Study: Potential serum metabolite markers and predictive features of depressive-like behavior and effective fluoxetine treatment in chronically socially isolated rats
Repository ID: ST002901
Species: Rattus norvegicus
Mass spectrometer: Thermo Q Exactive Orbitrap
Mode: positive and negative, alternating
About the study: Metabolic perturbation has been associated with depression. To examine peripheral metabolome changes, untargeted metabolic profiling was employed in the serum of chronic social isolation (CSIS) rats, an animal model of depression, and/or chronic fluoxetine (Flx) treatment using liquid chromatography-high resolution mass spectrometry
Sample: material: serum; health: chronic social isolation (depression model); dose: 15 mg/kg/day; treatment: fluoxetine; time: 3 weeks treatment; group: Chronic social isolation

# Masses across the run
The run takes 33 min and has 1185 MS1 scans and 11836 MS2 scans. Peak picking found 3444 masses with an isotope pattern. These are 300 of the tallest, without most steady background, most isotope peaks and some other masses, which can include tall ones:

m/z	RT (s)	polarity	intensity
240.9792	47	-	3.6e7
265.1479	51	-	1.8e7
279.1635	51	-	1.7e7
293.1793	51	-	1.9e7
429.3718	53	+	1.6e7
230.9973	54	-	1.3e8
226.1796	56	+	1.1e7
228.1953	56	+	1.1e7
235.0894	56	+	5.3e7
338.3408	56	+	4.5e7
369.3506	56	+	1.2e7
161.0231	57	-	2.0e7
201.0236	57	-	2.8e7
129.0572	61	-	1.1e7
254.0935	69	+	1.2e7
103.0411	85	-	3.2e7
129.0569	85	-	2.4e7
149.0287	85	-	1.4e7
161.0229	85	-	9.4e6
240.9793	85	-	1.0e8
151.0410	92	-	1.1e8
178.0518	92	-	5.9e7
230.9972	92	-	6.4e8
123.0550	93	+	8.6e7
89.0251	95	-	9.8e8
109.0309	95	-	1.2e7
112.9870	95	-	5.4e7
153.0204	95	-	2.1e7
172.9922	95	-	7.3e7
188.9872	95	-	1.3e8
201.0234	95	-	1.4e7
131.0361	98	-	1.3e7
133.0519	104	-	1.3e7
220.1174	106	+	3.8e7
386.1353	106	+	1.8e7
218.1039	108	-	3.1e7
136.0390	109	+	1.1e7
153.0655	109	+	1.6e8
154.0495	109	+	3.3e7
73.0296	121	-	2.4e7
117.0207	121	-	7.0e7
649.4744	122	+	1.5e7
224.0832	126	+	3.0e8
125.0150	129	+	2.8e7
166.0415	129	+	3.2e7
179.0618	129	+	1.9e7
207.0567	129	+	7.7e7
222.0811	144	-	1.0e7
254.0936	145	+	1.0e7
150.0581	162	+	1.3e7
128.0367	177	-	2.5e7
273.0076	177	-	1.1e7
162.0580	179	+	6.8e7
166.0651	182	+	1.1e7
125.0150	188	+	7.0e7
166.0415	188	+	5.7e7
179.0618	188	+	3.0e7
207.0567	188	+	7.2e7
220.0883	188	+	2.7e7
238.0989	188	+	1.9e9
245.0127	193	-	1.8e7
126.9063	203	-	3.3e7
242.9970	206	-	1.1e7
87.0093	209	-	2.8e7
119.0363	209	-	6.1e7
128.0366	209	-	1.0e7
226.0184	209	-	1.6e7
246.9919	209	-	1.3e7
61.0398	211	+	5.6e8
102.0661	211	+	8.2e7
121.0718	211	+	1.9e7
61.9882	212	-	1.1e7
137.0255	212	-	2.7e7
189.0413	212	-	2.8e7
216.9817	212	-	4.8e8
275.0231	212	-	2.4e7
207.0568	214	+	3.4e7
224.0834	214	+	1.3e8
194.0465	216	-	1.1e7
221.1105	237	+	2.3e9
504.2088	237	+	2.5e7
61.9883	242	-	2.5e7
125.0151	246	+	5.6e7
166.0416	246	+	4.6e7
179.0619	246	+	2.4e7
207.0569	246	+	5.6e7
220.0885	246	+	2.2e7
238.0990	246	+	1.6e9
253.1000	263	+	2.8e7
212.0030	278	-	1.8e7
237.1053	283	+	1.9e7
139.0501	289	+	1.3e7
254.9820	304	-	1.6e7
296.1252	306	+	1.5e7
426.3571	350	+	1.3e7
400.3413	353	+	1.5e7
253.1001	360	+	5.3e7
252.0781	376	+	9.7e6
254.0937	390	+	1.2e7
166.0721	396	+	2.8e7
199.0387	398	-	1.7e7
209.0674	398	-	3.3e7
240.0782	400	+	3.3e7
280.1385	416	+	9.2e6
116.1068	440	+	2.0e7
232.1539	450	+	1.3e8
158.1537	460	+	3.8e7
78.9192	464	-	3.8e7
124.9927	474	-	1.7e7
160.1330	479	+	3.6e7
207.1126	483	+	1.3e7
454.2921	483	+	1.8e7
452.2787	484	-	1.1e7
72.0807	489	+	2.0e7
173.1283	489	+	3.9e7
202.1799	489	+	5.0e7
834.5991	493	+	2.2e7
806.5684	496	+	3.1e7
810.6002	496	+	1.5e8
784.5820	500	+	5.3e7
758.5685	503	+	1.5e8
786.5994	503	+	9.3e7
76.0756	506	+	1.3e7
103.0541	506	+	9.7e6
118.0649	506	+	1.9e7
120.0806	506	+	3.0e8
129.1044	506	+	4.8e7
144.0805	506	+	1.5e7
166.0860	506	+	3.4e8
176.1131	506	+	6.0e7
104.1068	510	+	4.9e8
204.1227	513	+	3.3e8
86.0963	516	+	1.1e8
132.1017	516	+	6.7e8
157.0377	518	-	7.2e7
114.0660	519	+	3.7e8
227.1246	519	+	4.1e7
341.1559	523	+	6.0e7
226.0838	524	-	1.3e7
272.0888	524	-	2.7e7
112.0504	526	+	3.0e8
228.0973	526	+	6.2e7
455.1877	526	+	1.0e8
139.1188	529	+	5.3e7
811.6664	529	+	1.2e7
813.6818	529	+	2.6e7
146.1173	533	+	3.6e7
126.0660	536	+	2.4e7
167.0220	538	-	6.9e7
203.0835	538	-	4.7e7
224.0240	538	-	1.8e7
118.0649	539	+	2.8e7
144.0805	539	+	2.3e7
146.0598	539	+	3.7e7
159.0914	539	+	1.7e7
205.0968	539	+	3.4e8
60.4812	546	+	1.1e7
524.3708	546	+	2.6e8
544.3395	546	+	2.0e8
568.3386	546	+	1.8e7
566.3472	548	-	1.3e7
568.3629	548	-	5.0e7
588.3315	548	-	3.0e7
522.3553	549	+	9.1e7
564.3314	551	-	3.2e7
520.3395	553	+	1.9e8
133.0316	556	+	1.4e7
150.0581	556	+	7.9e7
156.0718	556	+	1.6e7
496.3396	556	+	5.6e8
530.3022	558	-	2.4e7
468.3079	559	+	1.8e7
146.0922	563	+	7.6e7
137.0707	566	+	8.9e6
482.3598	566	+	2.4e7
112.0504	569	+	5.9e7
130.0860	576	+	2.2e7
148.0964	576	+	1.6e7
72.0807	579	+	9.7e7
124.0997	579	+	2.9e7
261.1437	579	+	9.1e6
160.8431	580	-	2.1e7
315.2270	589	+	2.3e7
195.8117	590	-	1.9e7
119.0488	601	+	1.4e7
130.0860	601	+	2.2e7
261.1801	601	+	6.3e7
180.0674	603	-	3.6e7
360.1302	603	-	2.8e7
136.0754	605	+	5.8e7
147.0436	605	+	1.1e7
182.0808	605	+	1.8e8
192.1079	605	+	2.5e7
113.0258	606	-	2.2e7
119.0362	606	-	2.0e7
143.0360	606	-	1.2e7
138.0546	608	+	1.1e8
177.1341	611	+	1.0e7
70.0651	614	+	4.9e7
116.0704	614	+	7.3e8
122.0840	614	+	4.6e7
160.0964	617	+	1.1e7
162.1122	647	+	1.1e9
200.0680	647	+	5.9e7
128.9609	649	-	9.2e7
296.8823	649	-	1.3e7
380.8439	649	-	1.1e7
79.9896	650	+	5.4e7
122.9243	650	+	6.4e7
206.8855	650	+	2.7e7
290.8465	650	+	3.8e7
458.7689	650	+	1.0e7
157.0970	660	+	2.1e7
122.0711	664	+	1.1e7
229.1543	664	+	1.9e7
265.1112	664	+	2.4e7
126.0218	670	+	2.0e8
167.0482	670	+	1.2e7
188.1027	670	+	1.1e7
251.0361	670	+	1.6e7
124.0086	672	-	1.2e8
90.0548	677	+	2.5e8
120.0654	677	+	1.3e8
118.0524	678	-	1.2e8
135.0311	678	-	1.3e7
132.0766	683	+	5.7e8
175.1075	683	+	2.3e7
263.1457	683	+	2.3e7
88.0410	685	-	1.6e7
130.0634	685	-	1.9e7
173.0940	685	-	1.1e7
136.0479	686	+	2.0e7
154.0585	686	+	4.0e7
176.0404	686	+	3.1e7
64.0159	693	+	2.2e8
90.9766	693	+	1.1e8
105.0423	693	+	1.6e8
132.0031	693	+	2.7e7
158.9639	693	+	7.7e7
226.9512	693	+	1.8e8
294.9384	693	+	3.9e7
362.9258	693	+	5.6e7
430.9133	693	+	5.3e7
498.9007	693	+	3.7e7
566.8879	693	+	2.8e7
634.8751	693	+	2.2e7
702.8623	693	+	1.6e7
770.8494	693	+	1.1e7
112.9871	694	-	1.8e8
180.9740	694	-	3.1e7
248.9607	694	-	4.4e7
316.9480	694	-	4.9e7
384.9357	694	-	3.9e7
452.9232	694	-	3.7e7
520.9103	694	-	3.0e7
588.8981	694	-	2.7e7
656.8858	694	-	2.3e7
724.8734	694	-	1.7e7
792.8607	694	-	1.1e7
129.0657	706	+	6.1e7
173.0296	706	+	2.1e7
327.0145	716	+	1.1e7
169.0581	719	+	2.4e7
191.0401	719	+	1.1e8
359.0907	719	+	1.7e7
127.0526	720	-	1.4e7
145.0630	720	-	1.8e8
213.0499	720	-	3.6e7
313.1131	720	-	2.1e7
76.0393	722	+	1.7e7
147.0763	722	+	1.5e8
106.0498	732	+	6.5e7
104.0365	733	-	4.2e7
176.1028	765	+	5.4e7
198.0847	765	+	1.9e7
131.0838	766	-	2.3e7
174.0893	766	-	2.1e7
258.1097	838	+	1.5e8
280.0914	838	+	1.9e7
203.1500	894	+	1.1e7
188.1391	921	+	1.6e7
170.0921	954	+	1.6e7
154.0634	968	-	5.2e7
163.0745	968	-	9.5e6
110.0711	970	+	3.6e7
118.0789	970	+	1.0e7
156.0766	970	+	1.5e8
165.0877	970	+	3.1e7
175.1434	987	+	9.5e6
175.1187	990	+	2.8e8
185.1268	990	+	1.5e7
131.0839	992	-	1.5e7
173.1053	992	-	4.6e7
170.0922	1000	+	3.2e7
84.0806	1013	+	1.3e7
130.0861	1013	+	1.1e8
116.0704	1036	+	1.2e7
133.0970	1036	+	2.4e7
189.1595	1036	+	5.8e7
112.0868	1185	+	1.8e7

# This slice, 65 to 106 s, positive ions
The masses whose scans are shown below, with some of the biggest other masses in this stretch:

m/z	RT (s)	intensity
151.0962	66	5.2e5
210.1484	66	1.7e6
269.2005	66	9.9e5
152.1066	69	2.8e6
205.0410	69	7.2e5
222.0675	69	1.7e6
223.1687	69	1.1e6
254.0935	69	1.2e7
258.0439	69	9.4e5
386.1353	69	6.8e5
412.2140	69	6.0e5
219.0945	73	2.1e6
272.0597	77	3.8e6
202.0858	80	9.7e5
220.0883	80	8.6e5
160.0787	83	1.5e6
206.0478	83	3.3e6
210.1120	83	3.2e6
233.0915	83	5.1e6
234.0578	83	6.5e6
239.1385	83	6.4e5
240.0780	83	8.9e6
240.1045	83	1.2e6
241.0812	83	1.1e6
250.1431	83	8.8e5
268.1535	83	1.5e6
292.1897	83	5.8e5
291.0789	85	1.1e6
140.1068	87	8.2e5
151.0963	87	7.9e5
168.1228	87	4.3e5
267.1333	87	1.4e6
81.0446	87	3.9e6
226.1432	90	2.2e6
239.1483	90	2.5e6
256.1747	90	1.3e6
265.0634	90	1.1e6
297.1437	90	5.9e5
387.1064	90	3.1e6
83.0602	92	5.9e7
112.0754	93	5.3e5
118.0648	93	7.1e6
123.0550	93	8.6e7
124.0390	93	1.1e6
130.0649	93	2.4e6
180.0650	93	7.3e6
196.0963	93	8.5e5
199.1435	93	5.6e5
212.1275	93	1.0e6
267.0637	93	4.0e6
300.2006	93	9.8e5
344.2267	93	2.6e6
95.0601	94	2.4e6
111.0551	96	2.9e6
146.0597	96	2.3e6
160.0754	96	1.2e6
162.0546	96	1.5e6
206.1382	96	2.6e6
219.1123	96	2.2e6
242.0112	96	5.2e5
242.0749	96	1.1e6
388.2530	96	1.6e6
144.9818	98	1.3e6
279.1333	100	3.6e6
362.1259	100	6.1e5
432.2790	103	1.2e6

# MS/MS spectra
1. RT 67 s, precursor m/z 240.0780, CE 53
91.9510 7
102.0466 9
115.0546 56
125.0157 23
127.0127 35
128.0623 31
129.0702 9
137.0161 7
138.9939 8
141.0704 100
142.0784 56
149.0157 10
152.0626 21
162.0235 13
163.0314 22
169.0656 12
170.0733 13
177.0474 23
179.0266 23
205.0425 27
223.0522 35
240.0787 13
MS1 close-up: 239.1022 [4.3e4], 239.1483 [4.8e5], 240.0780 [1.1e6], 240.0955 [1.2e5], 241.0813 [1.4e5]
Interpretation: The ion is C12H15ClNO2+. Estimated probability 0.99.
Fragment ions:
  m/z 115.0546 C9H7+
  m/z 125.0157 C7H6Cl+
  m/z 128.0623 C10H8+•
  m/z 129.0702 C10H9+
  m/z 137.0161 C8H6Cl+
  m/z 141.0704 C11H9+
  m/z 142.0784 C11H10+•
  m/z 149.0157 C9H6Cl+
  m/z 152.0626 C12H8+•
  m/z 162.0235 C10H7Cl+•
  m/z 163.0314 C10H8Cl+
  m/z 169.0656 C9H12ClN+•
  m/z 170.0733 C9H13ClN+
  m/z 177.0474 C11H10Cl+
  m/z 179.0266 C10H8ClO+
  m/z 205.0425 C12H10ClO+
  m/z 223.0522 C12H12ClO2+
  m/z 240.0787 precursor

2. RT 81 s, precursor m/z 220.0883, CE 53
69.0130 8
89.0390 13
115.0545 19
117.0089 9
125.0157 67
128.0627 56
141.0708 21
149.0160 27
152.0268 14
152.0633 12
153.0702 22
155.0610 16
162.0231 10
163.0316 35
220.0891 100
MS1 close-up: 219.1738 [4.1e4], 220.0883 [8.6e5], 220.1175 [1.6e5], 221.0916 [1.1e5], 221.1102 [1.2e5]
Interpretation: The ion is C13H15ClN+. Estimated probability 0.98. Likely class: Benzene and substituted derivatives.
Fragment ions:
  m/z 89.0390 C7H5+
  m/z 115.0545 C9H7+
  m/z 125.0157 C7H6Cl+
  m/z 128.0627 C10H8+•
  m/z 141.0708 C11H9+
  m/z 149.0160 C9H6Cl+
  m/z 152.0268 C8H7ClN+
  m/z 162.0231 C10H7Cl+•
  m/z 163.0316 C10H8Cl+
  m/z 220.0891 precursor

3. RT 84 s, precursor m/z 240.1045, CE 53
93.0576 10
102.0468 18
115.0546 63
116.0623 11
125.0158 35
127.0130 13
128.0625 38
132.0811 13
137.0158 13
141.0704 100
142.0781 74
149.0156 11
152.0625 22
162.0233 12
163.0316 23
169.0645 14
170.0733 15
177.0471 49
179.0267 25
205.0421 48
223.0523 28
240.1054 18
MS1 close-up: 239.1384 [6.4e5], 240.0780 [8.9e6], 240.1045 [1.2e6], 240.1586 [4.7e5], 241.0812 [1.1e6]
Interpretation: Candidate ion formulas, none certain: C12H18NO2S+, score 0.23. The spectrum may be mixed.

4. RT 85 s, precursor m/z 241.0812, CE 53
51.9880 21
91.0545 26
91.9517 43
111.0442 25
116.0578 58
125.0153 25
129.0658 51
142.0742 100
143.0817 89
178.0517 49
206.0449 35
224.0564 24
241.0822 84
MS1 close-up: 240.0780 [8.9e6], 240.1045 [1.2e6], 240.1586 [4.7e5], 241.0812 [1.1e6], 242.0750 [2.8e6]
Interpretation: The ion is C12H15ClNO2+. The selected precursor is its M+1 isotope peak.

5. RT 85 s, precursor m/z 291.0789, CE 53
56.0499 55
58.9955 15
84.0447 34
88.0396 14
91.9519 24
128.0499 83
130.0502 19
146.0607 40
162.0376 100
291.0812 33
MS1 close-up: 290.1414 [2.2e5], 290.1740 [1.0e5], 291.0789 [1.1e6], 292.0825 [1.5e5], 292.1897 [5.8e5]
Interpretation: Mass differences fit C5H7NO3 to 162.0376. Candidate ion formulas, none certain: C14H15N2O3S+, score 0.85. The first would be C14H14N2O3S as [M+H]+. If C14H15N2O3S+: peaks explained: 162.0376 C9H8NS+, 146.0607 C9H8NO+, 130.0502 C5H8NO3+, 128.0499 C9H6N+, 88.0396 C3H6NO2+, 84.0447 C4H6NO+, 58.9955 C2H3S+, 56.0499 C3H6N+.

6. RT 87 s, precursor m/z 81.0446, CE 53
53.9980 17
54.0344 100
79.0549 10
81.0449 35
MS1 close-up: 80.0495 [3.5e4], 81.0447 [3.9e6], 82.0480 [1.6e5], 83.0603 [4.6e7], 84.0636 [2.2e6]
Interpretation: C4H5N2+; most likely C4H4N2 as [M+H]+. No structure assigned. This scan alone may not settle the call. Estimated probability 0.86.
Candidates for C4H4N2 [M+H]+, with the chance of each:
  Pyrimidine, c1cncnc1: 37%
  Pyrazine, c1cnccn1: 25%
  Pyridazine, c1ccnnc1: 10%
  something else: 28%
Fragment ions:
  m/z 54.0344 C3H4N+
  m/z 81.0449 precursor

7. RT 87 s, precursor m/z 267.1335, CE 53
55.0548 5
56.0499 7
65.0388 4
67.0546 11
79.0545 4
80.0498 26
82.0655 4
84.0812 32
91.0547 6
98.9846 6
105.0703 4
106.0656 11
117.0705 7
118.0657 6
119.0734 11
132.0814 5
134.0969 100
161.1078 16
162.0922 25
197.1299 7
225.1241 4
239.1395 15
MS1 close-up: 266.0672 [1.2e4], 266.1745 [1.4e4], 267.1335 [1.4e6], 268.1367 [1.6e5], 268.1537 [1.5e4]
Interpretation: C13H19N2O4+; most likely C13H18N2O4 as [M+H]+. No structure assigned. Estimated probability 0.90. Likely class: Carboxylic acids and derivatives.
Candidates for C13H18N2O4 [M+H]+, with the chance of each:
  CC(=O)NC(CCCCn1cccc1C=O)C(=O)O (in silico): 22%
  something else: 78%
Fragment ions:
  m/z 55.0548 C4H7+
  m/z 56.0499 C3H6N+
  m/z 65.0388 C5H5+
  m/z 67.0546 C5H7+
  m/z 80.0498 C5H6N+
  m/z 84.0812 C5H10N+
  m/z 91.0547 C7H7+
  m/z 105.0703 C8H9+
  m/z 106.0656 C7H8N+
  m/z 117.0705 C9H9+
  m/z 118.0657 C8H8N+
  m/z 119.0734 C8H9N+•
  m/z 132.0814 C9H10N+
  m/z 134.0969 C9H12N+
  m/z 161.1078 C10H13N2+
  m/z 162.0922 C10H12NO+
  m/z 197.1299 C10H17N2O2+
  m/z 239.1395 C12H19N2O3+

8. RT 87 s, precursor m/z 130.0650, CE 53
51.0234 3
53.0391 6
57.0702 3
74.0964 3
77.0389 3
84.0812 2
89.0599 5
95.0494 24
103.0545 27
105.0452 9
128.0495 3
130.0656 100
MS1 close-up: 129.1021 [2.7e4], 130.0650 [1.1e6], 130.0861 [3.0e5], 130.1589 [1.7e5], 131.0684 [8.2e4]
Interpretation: The ion is C9H8N+.

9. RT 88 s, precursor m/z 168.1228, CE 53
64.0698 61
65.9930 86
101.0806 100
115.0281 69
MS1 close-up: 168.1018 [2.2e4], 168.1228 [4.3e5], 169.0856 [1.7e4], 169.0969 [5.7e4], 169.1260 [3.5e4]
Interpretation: The ion is C6H18NO4+. This ion alone may not settle the call. Much of the strong signal is not assigned to this ion.

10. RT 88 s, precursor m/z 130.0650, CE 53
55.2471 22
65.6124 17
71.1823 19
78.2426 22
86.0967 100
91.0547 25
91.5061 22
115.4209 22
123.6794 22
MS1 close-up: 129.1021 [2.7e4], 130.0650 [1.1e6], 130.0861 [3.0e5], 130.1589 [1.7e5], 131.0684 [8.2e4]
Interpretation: The ion is C9H8N+. This scan alone may not settle the call. Much of the strong signal is not assigned to this ion.

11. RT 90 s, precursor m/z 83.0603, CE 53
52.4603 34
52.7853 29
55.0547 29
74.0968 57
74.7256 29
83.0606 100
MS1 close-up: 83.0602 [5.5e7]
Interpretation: Tentative composition C4H7N2+. This scan alone may not settle the call. Much of the strong signal is not assigned to this ion.

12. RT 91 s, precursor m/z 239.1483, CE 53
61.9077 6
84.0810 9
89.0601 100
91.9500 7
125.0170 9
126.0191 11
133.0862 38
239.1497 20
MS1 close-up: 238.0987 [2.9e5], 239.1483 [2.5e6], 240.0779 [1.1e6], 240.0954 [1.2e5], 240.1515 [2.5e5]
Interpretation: [M+H]+ of C10H22O6; best candidate, uncertain: pentaethylene glycol, OCCOCCOCCOCCOCCO. Estimated probability 0.66.
Candidates for C10H22O6 [M+H]+, with the chance of each:
  pentaethylene glycol, OCCOCCOCCOCCOCCO: 66%
  something else: 34%
Fragment ions:
  m/z 89.0601 C4H9O2+
  m/z 133.0862 C6H13O3+
  m/z 239.1497 precursor

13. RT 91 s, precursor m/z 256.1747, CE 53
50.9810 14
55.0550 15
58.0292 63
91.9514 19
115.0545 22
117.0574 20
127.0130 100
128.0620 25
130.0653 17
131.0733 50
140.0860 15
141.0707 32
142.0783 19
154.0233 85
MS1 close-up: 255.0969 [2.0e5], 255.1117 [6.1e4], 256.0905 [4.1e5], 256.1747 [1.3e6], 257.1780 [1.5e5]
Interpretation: Tentative composition C10H26NO6+. This scan alone may not settle the call.

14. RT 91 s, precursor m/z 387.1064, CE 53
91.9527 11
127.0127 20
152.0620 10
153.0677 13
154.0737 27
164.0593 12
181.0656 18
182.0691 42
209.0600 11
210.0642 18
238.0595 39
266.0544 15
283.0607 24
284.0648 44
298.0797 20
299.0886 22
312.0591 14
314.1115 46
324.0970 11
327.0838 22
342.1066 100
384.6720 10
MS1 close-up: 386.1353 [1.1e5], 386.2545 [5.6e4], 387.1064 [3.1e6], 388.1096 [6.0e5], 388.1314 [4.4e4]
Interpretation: The ion is C20H19O8+. This scan alone may not settle the call. Much of the strong signal is not assigned to this ion.

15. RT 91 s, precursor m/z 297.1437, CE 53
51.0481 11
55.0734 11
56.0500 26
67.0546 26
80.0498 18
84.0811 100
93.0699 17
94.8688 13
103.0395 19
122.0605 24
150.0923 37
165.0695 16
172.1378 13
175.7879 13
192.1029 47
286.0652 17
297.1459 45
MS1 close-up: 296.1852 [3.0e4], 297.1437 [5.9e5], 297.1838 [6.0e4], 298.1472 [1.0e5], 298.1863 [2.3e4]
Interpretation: C14H21N2O5+; most likely C14H20N2O5 as [M+H]+. No structure assigned. Estimated probability 0.88. Likely class: Carboxylic acids and derivatives. This scan alone may not settle the call.
Fragment ions:
  m/z 56.0500 C3H6N+
  m/z 67.0546 C5H7+
  m/z 80.0498 C5H6N+
  m/z 84.0811 C5H10N+
  m/z 93.0699 C7H9+
  m/z 103.0395 C4H7O3+
  m/z 122.0605 C7H8NO+
  m/z 150.0923 C9H12NO+
  m/z 165.0695 C13H9+
  m/z 192.1029 C11H14NO2+
  m/z 297.1459 precursor

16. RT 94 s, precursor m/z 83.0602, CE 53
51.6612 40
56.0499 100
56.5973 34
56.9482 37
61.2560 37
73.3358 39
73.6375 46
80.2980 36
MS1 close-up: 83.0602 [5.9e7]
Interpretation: The ion is C4H7N2+. This scan alone may not settle the call. Much of the strong signal is not assigned to this ion.

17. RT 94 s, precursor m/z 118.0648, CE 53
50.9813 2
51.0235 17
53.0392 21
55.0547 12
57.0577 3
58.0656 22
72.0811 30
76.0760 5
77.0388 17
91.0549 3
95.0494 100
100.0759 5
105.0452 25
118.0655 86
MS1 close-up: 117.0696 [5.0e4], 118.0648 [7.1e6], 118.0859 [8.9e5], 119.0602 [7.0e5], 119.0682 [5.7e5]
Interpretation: The ion is C8H8N+. May be an in-source fragment.

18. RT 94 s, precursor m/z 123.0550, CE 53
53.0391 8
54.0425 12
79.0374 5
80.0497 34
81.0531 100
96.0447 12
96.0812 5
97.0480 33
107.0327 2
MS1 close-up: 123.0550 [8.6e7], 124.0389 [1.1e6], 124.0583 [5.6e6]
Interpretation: The ion is C6H7N2O+. Much of the strong signal is not assigned to this ion.

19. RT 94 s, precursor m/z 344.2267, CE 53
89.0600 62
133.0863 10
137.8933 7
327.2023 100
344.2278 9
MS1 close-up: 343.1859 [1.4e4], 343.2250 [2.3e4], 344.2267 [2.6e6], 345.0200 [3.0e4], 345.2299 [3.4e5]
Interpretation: Likely heptaethylene glycol, OCCOCCOCCOCCOCCOCCOCCO (C14H30O8, [M+NH4]+). Estimated probability 0.71.
Candidates for C14H30O8 [M+NH4]+, with the chance of each:
  heptaethylene glycol, OCCOCCOCCOCCOCCOCCOCCO: 71%
  something else: 29%
Fragment ions:
  m/z 89.0600 C4H9O2+ (piece *CCOCCO)
  m/z 133.0863 C6H13O3+ (piece *CCOCCOCCO)
  m/z 327.2023 C14H31O8+
  m/z 344.2278 precursor

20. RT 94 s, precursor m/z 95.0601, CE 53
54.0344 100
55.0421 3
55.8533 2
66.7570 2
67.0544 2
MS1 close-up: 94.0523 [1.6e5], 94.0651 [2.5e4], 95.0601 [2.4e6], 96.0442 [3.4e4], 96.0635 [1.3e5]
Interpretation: The ion is C5H7N2+. Estimated probability 0.97.
Fragment ions:
  m/z 54.0344 C3H4N+

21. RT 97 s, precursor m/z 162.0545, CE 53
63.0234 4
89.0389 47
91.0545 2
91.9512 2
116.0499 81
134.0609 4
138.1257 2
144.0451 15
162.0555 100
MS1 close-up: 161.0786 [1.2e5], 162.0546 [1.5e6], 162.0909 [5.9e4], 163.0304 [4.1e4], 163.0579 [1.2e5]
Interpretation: [M+H]+ of C9H7NO2; best candidate, uncertain: 2,4-Quinolinediol, Oc1cc(O)c2ccccc2n1. Estimated probability 0.62. Likely class: Quinolines and derivatives.
Candidates for C9H7NO2 [M+H]+, with the chance of each:
  2,4-Quinolinediol, Oc1cc(O)c2ccccc2n1: 62%
  2,8-Quinolinediol, O=c1ccc2cccc(O)c2[nH]1: 4%
  something else: 34%
Fragment ions:
  m/z 63.0234 C5H3+
  m/z 89.0389 C7H5+
  m/z 116.0499 C8H6N+
  m/z 134.0609 C8H8NO+
  m/z 144.0451 C9H6NO+
  m/z 162.0555 precursor

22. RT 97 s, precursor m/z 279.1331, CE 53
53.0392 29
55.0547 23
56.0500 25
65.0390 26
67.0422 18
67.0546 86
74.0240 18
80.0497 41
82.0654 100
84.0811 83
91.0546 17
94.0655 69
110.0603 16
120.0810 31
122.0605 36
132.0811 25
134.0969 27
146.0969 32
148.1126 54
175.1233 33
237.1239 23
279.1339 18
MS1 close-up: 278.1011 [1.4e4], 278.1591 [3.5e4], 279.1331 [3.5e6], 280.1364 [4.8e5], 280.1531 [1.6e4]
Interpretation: Tentative composition C14H19N2O4+. This ion alone may not settle the call. Estimated probability 0.84.
Fragment ions:
  m/z 53.0392 C4H5+
  m/z 55.0547 C4H7+
  m/z 56.0500 C3H6N+
  m/z 65.0390 C5H5+
  m/z 67.0546 C5H7+
  m/z 74.0240 C2H4NO2+
  m/z 80.0497 C5H6N+
  m/z 82.0654 C5H8N+
  m/z 84.0811 C5H10N+
  m/z 91.0546 C7H7+
  m/z 94.0655 C6H8N+
  m/z 110.0603 C6H8NO+
  m/z 120.0810 C8H10N+
  m/z 122.0605 C7H8NO+
  m/z 132.0811 C9H10N+
  m/z 134.0969 C9H12N+
  m/z 146.0969 C10H12N+
  m/z 148.1126 C10H14N+
  m/z 175.1233 C11H15N2+
  m/z 237.1239 C12H17N2O3+
  m/z 279.1339 precursor

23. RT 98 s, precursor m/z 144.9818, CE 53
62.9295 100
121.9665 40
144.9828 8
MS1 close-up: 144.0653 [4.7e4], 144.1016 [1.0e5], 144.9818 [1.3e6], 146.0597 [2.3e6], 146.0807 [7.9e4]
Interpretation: Reads as inorganic or metal-containing ion. Estimated probability 0.65.

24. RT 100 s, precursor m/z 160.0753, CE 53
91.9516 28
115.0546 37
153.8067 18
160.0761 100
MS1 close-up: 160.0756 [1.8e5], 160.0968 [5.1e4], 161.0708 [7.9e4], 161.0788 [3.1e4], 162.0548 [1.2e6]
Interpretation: The ion is C10H10NO+. May be an in-source fragment.

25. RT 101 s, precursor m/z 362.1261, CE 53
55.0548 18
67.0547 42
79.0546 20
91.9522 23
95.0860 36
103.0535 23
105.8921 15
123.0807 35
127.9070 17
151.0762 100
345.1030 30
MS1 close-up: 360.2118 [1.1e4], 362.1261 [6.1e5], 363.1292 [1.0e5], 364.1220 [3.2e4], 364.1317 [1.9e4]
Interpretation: Candidate ion formulas, none certain: C18H21ClN3O3+, score 0.36.

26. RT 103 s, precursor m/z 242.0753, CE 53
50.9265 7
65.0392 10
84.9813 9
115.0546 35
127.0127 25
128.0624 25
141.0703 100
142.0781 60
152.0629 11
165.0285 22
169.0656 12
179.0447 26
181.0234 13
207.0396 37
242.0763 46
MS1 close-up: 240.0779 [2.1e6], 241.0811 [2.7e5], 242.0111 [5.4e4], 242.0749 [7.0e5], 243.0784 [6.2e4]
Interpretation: [M+H]+ of C12H14ClNO2; best candidate, uncertain: Hydroxynorketamine, NC1(c2ccccc2Cl)CCCC(O)C1=O. Estimated probability 0.58. Likely class: Benzene and substituted derivatives. The selected precursor is its M+2 isotope peak.

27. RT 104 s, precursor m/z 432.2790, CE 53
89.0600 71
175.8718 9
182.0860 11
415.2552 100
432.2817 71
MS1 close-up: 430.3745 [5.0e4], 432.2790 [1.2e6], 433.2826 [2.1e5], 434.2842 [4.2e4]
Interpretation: Likely Nonaethylene glycol, OCCOCCOCCOCCOCCOCCOCCOCCOCCO (C18H38O10, [M+NH4]+). This scan alone may not settle the call. Estimated probability 0.73.
Candidates for C18H38O10 [M+NH4]+, with the chance of each:
  Nonaethylene glycol, OCCOCCOCCOCCOCCOCCOCCOCCOCCO: 73%
  something else: 27%
Fragment ions:
  m/z 89.0600 C4H9O2+ (piece *CCOCCO)
  m/z 415.2552 C18H39O10+
  m/z 432.2817 precursor

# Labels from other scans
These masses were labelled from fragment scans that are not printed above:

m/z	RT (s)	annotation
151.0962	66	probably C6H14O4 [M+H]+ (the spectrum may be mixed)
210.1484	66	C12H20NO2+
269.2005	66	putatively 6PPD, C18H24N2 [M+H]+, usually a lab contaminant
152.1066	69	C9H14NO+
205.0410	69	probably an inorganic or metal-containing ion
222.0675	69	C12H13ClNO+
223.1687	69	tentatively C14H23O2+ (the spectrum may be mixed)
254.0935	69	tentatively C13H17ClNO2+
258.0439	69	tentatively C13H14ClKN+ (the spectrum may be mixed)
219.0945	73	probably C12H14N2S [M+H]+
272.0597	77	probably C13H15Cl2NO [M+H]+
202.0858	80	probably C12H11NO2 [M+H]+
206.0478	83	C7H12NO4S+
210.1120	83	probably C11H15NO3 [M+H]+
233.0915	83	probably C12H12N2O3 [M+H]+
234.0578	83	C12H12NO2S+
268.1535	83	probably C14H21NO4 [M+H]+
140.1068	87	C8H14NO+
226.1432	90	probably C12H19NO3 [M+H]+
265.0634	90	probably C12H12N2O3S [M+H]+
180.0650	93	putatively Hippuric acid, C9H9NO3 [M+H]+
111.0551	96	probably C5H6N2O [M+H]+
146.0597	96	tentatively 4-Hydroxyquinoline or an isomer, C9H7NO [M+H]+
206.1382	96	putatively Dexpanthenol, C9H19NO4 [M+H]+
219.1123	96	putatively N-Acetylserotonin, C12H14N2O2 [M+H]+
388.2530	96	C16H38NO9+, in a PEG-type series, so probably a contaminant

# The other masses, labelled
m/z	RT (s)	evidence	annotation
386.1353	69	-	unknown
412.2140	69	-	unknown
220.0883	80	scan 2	C13H15ClN+
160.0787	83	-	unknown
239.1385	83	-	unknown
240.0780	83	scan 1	C12H15ClNO2+
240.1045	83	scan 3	unknown
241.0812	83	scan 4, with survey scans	probably an isotope peak of 240.0780
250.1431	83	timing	probably [M+H-H2O]+ of the molecule that gives 268.1535 (C14H21NO4)
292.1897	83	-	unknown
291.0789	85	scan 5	unknown
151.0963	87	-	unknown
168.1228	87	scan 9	probably C6H18NO4+ (the spectrum may be mixed)
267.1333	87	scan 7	probably C13H18N2O4 [M+H]+
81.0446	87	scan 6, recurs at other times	probably C4H4N2 [M+H]+ (perhaps background, or a peak's tail)
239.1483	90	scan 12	tentatively pentaethylene glycol, C10H22O6 [M+H]+, usually a lab contaminant
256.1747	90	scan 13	tentatively C10H26NO6+, in a PEG-type series, so probably a contaminant
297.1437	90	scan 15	probably C14H20N2O5 [M+H]+
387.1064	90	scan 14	probably C20H19O8+ (the spectrum may be mixed)
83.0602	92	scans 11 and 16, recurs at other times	tentatively C4H7N2+ (the spectrum may be mixed) (perhaps background, or a peak's tail)
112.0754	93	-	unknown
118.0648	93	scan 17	probably C8H8N+
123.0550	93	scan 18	probably C6H7N2O+ (the spectrum may be mixed)
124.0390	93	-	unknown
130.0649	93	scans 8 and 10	probably C9H8N+
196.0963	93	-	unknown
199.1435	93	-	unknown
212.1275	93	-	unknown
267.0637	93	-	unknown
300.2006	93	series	probably a PEG-type polymer or detergent, one of a series 44.026 Da apart in neutral mass
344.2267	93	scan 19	likely heptaethylene glycol, C14H30O8 [M+NH4]+, usually a lab contaminant
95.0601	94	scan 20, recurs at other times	C5H7N2+ (perhaps background, or a peak's tail)
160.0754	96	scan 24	probably C10H10NO+
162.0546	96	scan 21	tentatively 2,4-Quinolinediol, C9H7NO2 [M+H]+
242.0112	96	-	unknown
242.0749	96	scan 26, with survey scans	probably an isotope peak of 240.0779
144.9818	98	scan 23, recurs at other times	probably an inorganic or metal-containing ion (perhaps background, or a peak's tail)
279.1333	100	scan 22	tentatively C14H19N2O4+
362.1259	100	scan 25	unknown
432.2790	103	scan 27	likely Nonaethylene glycol, C18H38O10 [M+NH4]+, usually a lab contaminant

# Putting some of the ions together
- At 83 s, 2 masses probably come from one molecule, C14H21NO4: 268.1535 [M+H]+ and 250.1431 [M+H-H2O]+.